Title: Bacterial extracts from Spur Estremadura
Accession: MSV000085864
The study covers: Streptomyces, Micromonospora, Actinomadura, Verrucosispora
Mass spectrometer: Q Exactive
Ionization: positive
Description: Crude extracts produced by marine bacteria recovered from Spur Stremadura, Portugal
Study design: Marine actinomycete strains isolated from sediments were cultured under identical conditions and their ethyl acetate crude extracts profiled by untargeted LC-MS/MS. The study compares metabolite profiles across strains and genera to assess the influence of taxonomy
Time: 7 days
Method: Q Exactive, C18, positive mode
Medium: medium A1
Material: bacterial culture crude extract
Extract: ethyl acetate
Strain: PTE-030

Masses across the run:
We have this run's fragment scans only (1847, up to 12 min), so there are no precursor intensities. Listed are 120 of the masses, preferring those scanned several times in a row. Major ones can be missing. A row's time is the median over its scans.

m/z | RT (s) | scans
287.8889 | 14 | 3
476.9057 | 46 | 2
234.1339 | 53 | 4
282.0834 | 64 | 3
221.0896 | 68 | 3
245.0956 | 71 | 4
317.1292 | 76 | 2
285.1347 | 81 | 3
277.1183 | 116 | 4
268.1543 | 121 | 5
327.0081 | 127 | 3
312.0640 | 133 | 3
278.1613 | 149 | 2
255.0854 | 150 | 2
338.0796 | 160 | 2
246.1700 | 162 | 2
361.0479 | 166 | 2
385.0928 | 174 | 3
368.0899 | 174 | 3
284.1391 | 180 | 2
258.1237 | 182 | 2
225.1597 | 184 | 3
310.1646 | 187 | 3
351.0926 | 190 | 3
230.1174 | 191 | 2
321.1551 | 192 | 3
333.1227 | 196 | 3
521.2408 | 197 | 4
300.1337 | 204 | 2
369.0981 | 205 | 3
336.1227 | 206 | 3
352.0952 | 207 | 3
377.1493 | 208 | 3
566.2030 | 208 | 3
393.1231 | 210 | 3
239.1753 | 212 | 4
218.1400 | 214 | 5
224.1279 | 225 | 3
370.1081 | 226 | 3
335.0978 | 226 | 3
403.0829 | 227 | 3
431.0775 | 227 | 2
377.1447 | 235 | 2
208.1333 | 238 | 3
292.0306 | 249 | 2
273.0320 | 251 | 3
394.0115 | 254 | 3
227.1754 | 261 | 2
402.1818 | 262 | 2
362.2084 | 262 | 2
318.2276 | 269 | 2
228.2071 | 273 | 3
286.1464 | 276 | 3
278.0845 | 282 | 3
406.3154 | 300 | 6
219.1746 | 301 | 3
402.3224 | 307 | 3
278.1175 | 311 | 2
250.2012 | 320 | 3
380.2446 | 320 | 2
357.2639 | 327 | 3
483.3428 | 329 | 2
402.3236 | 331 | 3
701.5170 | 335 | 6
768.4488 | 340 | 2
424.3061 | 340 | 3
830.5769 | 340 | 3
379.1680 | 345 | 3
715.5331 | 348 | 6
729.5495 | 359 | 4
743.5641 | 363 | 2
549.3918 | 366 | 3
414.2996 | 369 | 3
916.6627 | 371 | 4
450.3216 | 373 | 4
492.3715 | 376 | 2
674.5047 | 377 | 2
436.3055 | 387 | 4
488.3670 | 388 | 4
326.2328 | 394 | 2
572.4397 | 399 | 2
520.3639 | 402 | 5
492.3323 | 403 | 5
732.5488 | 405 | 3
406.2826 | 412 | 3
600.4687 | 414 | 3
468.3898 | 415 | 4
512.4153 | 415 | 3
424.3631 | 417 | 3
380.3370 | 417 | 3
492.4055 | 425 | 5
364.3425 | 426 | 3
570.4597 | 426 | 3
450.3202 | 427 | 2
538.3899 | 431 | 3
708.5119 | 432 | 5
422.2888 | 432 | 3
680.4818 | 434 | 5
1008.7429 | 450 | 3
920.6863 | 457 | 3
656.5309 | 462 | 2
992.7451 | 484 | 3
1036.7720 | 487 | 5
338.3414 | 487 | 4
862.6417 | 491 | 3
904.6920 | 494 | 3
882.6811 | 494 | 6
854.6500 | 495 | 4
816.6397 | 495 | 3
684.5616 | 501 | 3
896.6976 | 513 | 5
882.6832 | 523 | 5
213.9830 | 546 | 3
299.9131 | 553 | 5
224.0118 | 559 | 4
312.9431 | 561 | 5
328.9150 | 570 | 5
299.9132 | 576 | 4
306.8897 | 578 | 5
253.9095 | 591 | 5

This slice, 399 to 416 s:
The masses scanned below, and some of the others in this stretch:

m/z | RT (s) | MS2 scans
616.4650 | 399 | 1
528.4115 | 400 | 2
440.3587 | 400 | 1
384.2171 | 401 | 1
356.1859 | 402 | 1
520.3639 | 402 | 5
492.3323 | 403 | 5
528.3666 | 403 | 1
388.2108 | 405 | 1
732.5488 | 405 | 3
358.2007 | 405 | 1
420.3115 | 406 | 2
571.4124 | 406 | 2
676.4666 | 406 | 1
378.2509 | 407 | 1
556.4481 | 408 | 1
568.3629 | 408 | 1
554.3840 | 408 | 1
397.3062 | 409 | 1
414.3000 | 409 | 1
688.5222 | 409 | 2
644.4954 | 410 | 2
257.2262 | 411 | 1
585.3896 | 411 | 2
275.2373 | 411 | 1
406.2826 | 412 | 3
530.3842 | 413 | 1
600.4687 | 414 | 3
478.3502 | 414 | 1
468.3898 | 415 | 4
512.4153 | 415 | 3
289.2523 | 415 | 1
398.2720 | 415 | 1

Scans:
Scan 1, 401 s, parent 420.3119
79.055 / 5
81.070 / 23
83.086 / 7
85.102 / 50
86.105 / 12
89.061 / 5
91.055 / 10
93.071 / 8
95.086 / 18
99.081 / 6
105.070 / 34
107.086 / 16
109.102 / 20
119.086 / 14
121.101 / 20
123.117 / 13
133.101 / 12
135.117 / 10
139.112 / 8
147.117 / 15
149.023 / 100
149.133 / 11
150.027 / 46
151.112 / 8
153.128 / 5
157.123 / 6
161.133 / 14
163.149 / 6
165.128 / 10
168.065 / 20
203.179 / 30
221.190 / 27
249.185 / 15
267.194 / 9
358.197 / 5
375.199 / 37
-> C25H42NO4+; most likely C25H38O4 as [M+NH4]+. No structure assigned.
Peak formulas, by exact mass: 267.194 = C16H27O3+ | 249.185 = C16H25O2+ | 221.190 = C15H25O+ | 203.179 = C15H23+ | 168.065 = C8H10NO3+ | 165.128 = C11H17O+ | 161.133 = C12H17+ | 157.123 = C9H17O2+ | 153.128 = C10H17O+ | 151.112 = C10H15O+ | 149.133 = C11H17+ | 149.023 = C8H5O3+ | 147.117 = C11H15+ | 139.112 = C9H15O+ | 135.117 = C10H15+ | 133.101 = C10H13+ | 123.117 = C9H15+ | 121.101 = C9H13+ | 119.086 = C9H11+ | 109.102 = C8H13+ | 107.086 = C8H11+ | 105.070 = C8H9+ | 99.081 = C6H11O+ | 95.086 = C7H11+ | 93.071 = C7H9+ | 91.055 = C7H7+ | 85.102 = C6H13+ | 83.086 = C6H11+ | 81.070 = C6H9+ | 79.055 = C6H7+

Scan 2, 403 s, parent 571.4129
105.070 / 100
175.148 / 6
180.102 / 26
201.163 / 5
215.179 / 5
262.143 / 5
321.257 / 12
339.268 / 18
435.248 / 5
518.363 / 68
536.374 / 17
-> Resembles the [M+NH4]+ spectrum of Chenodeoxycholyl 1-Aminopropan-2-ol (CC(O)CNC(=O)CCC(C)C1CCC2C3C(O)CC4CC(O)CCC4(C)C3CCC12C, m/z 467.3843); the precursor differs by +C7H4O. That gives C34H51NO5 ([M+NH4]+). The scaffold is a hypothesis.
Peak formulas, by exact mass: 536.374 = C34H50NO4+ (H2O + NH3 lost) | 518.363 = C34H48NO3+ (2 H2O + NH3 lost) | 339.268 = C24H35O+ | 321.257 = C24H33+ | 262.143 = C15H20NO3+ | 215.179 = C16H23+ | 201.163 = C15H21+ | 180.102 = C10H14NO2+ | 175.148 = C13H19+ | 105.070 = C8H9+

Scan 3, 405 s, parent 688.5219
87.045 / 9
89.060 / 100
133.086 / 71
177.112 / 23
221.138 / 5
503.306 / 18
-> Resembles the [M+NH4]+ spectrum of Polidocanol (CCCCCCCCCCCCOCCOCCOCCOCCOCCOCCOCCOCCOCCO, m/z 600.4681); the precursor differs by +C4H8O2. Formula C34H70O12, [M+NH4]+. The link is tentative.
Peak formulas, by exact mass: 503.306 = C22H47O12+ | 221.138 = C10H21O5+ | 177.112 = C8H17O4+ | 133.086 = C6H13O3+ | 89.060 = C4H9O2+ | 87.045 = C4H7O2+

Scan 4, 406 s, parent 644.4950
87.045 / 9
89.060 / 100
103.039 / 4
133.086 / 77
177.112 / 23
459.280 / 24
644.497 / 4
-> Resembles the [M+NH4]+ spectrum of Polidocanol (CCCCCCCCCCCCOCCOCCOCCOCCOCCOCCOCCOCCOCCO, m/z 600.4681); the precursor differs by +C2H4O. That gives C32H66O11 ([M+NH4]+). Treat the relationship as a lead only.
Peak formulas, by exact mass: 644.497 = C32H70NO11+ precursor | 459.280 = C20H43O11+ | 177.112 = C8H17O4+ | 133.086 = C6H13O3+ | 89.060 = C4H9O2+ | 87.045 = C4H7O2+

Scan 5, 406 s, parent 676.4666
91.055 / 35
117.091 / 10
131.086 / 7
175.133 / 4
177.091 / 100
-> By mass alone: 131.086 C10H11+, 117.091 C6H13O2+, 91.055 C7H7+. Often a marker: 91.055 (benzyl or tropylium); isomers are possible. Candidate ion formulas, none certain: C35H66NO11+, score 0.10. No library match.

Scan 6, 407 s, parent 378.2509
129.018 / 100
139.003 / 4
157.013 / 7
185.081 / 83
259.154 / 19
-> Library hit: Tributyl citrate; C18H32O7; [M+NH4]+; CCCCOC(=O)CC(O)(CC(=O)OCCCC)C(=O)OCCCC.
Peak formulas, by exact mass: 259.154 = C13H23O5+ | 185.081 = C9H13O4+ | 157.013 = C6H5O5+ | 129.018 = C5H5O4+

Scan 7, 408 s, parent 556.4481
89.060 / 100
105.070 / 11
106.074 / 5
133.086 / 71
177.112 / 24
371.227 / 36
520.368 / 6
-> By mass alone: 133.086 C6H13O3+, 105.070 C8H9+, 89.060 C4H9O2+. Often a marker: 133.086 (polyethylene glycol unit), 89.060 (polyethylene glycol unit); isomers are possible. No formula scored well. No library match.

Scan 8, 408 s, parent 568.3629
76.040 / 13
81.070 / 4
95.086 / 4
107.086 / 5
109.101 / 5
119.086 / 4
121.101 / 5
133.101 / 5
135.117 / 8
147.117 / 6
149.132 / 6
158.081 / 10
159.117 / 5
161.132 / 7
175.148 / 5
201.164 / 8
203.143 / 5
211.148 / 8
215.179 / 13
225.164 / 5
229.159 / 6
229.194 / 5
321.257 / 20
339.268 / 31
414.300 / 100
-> Ion formula C34H50NO6+; adduct and structure open. This ion alone may not settle the call.
Peak formulas, by exact mass: 414.300 = C26H40NO3+ | 339.268 = C24H35O+ | 321.257 = C24H33+ | 229.194 = C17H25+ | 229.159 = C16H21O+ | 225.164 = C17H21+ | 215.179 = C16H23+ | 211.148 = C16H19+ | 203.143 = C14H19O+ | 201.164 = C15H21+ | 175.148 = C13H19+ | 161.132 = C12H17+ | 159.117 = C12H15+ | 158.081 = C7H12NO3+ | 149.132 = C11H17+ | 147.117 = C11H15+ | 135.117 = C10H15+ | 133.101 = C10H13+ | 121.101 = C9H13+ | 119.086 = C9H11+ | 109.101 = C8H13+ | 107.086 = C8H11+ | 95.086 = C7H11+ | 81.070 = C6H9+ | 76.040 = C2H6NO2+

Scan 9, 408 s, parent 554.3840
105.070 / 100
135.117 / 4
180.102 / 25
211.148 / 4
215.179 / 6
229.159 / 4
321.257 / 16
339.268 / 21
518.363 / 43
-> Appears at about the same time as scan 2, and together they fit one molecule, C34H51NO5, as [M+NH4]+ there and [M+H]+ here. The ion is then C34H52NO5+.
Peak formulas, by exact mass: 518.363 = C34H48NO3+ (2 H2O lost) | 339.268 = C24H35O+ | 321.257 = C24H33+ | 229.159 = C16H21O+ | 215.179 = C16H23+ | 211.148 = C16H19+ | 180.102 = C10H14NO2+ | 135.117 = C10H15+ | 105.070 = C8H9+

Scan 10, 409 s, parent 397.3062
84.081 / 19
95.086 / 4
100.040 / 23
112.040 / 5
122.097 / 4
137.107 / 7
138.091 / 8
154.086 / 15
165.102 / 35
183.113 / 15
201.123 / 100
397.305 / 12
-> Ion formula probably C22H41N2O4+.
Peak formulas, by exact mass: 397.305 = C22H41N2O4+ precursor | 201.123 = C9H17N2O3+ | 183.113 = C9H15N2O2+ | 165.102 = C9H13N2O+ | 154.086 = C8H12NO2+ | 138.091 = C8H12NO+ | 137.107 = C8H13N2+ | 122.097 = C8H12N+ | 112.040 = C5H6NO2+ | 100.040 = C4H6NO2+ | 95.086 = C7H11+ | 84.081 = C5H10N+

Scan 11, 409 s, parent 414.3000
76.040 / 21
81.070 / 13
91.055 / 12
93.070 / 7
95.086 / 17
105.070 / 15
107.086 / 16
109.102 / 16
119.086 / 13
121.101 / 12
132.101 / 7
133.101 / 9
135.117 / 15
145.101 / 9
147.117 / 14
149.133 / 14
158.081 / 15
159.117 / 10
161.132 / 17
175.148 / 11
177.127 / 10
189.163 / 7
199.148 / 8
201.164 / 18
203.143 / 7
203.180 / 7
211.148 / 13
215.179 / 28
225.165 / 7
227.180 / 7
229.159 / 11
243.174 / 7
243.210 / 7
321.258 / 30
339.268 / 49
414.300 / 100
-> Ion formula C26H40NO3+; adduct and structure open.
Peak formulas, by exact mass: 414.300 = C26H40NO3+ precursor | 339.268 = C24H35O+ (C2H5NO2 lost) | 321.258 = C24H33+ (C2H7NO3 lost) | 243.210 = C18H27+ | 243.174 = C17H23O+ | 229.159 = C16H21O+ | 227.180 = C17H23+ | 225.165 = C17H21+ | 215.179 = C16H23+ | 211.148 = C16H19+ | 203.180 = C15H23+ | 203.143 = C14H19O+ | 201.164 = C15H21+ | 199.148 = C15H19+ | 189.163 = C14H21+ | 177.127 = C12H17O+ | 175.148 = C13H19+ | 161.132 = C12H17+ | 159.117 = C12H15+ | 158.081 = C7H12NO3+ | 149.133 = C11H17+ | 147.117 = C11H15+ | 145.101 = C11H13+ | 135.117 = C10H15+ | 133.101 = C10H13+ | 132.101 = C6H14NO2+ | 121.101 = C9H13+ | 119.086 = C9H11+ | 109.102 = C8H13+ | 107.086 = C8H11+ | 105.070 = C8H9+ | 95.086 = C7H11+ | 93.070 = C7H9+ | 91.055 = C7H7+ | 81.070 = C6H9+ | 76.040 = C2H6NO2+

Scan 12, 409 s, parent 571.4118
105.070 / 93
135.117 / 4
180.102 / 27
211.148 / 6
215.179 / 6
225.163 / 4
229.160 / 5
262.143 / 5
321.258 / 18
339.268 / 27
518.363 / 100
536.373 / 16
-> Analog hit: Phe-DCA | CC(CCC(=O)NC(Cc1ccccc1)C(=O)O)C1CCC2C3CCC4CC(O)CCC4(C)C3CC(O)C12C | [M+NH4]+ | delta +14.0157 | +CH2. Ion C34H55N2O5+, neutral C34H51NO5. The link is tentative.
Peak formulas, by exact mass: 536.373 = C34H50NO4+ (H2O + NH3 lost) | 518.363 = C34H48NO3+ (2 H2O + NH3 lost) | 339.268 = C24H35O+ | 321.258 = C24H33+ | 262.143 = C15H20NO3+ | 229.160 = C16H21O+ | 225.163 = C17H21+ | 215.179 = C16H23+ | 211.148 = C16H19+ | 180.102 = C10H14NO2+ | 135.117 = C10H15+ | 105.070 = C8H9+

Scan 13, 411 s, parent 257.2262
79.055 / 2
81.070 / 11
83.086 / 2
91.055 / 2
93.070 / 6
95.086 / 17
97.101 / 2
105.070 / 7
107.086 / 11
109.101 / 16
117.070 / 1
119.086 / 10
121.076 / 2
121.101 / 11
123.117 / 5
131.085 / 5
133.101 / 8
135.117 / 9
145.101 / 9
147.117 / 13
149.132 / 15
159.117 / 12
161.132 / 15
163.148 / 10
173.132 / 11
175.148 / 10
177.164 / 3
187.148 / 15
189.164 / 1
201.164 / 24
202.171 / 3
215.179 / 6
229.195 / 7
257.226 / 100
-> Ion formula C19H29+; adduct and structure open.
Peak formulas, by exact mass: 257.226 = C19H29+ precursor | 229.195 = C17H25+ (C2H4 lost) | 215.179 = C16H23+ (C3H6 lost) | 202.171 = C15H22+• | 201.164 = C15H21+ (C4H8 lost) | 189.164 = C14H21+ (C5H8 lost) | 187.148 = C14H19+ (C5H10 lost) | 177.164 = C13H21+ (C6H8 lost) | 175.148 = C13H19+ (C6H10 lost) | 173.132 = C13H17+ (C6H12 lost) | 163.148 = C12H19+ (C7H10 lost) | 161.132 = C12H17+ (C7H12 lost) | 159.117 = C12H15+ (C7H14 lost) | 149.132 = C11H17+ | 147.117 = C11H15+ | 145.101 = C11H13+ | 135.117 = C10H15+ | 133.101 = C10H13+ | 131.085 = C10H11+ | 123.117 = C9H15+ | 121.101 = C9H13+ | 119.086 = C9H11+ | 117.070 = C9H9+ | 109.101 = C8H13+ | 107.086 = C8H11+ | 105.070 = C8H9+ | 97.101 = C7H13+ | 95.086 = C7H11+ | 93.070 = C7H9+ | 91.055 = C7H7+ | 83.086 = C6H11+ | 81.070 = C6H9+ | 79.055 = C6H7+

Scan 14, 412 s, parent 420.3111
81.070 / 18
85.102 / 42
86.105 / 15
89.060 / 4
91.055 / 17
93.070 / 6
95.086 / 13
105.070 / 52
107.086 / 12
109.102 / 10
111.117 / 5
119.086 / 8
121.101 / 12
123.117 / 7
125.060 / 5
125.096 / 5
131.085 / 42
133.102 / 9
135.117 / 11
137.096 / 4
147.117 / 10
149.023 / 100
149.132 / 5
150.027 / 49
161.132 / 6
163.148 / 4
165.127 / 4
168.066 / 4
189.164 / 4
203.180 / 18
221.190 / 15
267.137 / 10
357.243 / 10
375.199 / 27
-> C25H42NO4+; most likely C25H38O4 as [M+NH4]+. No structure assigned.
Peak formulas, by exact mass: 357.243 = C23H33O3+ | 221.190 = C15H25O+ | 203.180 = C15H23+ | 189.164 = C14H21+ | 168.066 = C8H10NO3+ | 165.127 = C11H17O+ | 163.148 = C12H19+ | 161.132 = C12H17+ | 149.132 = C11H17+ | 149.023 = C8H5O3+ | 147.117 = C11H15+ | 137.096 = C9H13O+ | 135.117 = C10H15+ | 133.102 = C10H13+ | 131.085 = C10H11+ | 125.096 = C8H13O+ | 125.060 = C7H9O2+ | 123.117 = C9H15+ | 121.101 = C9H13+ | 119.086 = C9H11+ | 111.117 = C8H15+ | 109.102 = C8H13+ | 107.086 = C8H11+ | 105.070 = C8H9+ | 95.086 = C7H11+ | 93.070 = C7H9+ | 91.055 = C7H7+ | 85.102 = C6H13+ | 81.070 = C6H9+

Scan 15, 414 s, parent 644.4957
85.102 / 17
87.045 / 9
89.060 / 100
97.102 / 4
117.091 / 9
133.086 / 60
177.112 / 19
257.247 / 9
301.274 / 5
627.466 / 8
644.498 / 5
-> Level 3: related to the [M+NH4]+ ion of Polidocanol, CCCCCCCCCCCCOCCOCCOCCOCCOCCOCCOCCOCCOCCO, with +C2H4O (+44.0262 Da). So [M+NH4]+ of C32H66O11. Treat the relationship as a lead only.
Peak formulas, by exact mass: 644.498 = C32H70NO11+ precursor | 627.466 = C32H67O11+ (NH3 lost) | 301.274 = C18H37O3+ | 257.247 = C16H33O2+ | 177.112 = C8H17O4+ | 133.086 = C6H13O3+ | 117.091 = C6H13O2+ | 97.102 = C7H13+ | 89.060 = C4H9O2+ | 87.045 = C4H7O2+ | 85.102 = C6H13+

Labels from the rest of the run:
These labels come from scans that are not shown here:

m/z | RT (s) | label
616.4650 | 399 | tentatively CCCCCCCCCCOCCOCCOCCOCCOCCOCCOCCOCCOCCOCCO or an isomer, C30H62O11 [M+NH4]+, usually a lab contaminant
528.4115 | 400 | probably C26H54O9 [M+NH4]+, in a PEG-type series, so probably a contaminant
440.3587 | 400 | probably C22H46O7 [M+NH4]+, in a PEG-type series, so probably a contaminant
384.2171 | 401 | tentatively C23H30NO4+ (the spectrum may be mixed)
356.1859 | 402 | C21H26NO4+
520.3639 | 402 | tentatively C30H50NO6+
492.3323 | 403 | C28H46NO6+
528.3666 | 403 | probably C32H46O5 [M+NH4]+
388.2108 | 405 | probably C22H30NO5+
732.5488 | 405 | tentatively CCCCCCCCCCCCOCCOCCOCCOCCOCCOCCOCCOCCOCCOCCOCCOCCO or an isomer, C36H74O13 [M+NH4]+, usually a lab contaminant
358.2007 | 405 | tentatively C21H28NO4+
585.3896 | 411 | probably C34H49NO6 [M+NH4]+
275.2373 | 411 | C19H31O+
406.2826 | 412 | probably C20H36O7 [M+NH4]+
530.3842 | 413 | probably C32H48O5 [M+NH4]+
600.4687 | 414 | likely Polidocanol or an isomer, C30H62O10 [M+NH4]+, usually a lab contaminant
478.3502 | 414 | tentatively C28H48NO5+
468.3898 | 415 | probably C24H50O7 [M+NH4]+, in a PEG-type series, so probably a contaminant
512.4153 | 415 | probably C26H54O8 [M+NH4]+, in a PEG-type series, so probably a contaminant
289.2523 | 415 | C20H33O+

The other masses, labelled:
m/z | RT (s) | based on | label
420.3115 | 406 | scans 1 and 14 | probably C25H38O4 [M+NH4]+
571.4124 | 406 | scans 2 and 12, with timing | probably [M+NH4]+ of the molecule that gives 554.3840 (C34H51NO5)
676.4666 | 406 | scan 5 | unassigned
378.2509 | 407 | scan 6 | putatively Tributyl citrate, C18H32O7 [M+NH4]+, usually a lab contaminant
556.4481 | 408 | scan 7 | unassigned
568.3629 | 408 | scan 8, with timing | probably [M+H]+ of the molecule that gives 585.3896 (C34H49NO6)
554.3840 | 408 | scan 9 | probably C34H51NO5 [M+H]+
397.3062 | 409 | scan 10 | tentatively C22H41N2O4+
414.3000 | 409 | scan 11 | C26H40NO3+
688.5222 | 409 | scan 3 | probably C34H70O12 [M+NH4]+, in a PEG-type series, so probably a contaminant
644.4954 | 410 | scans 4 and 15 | probably C32H66O11 [M+NH4]+, in a PEG-type series, so probably a contaminant
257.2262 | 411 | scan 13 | C19H29+
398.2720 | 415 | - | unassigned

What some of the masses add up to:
- At 408 s, 2 masses probably come from one molecule, C34H51NO5: 554.3840 [M+H]+ and 571.4124 [M+NH4]+.
- At 411 s, 2 masses probably come from one molecule, C34H49NO6: 585.3896 [M+NH4]+ and 568.3629 [M+H]+.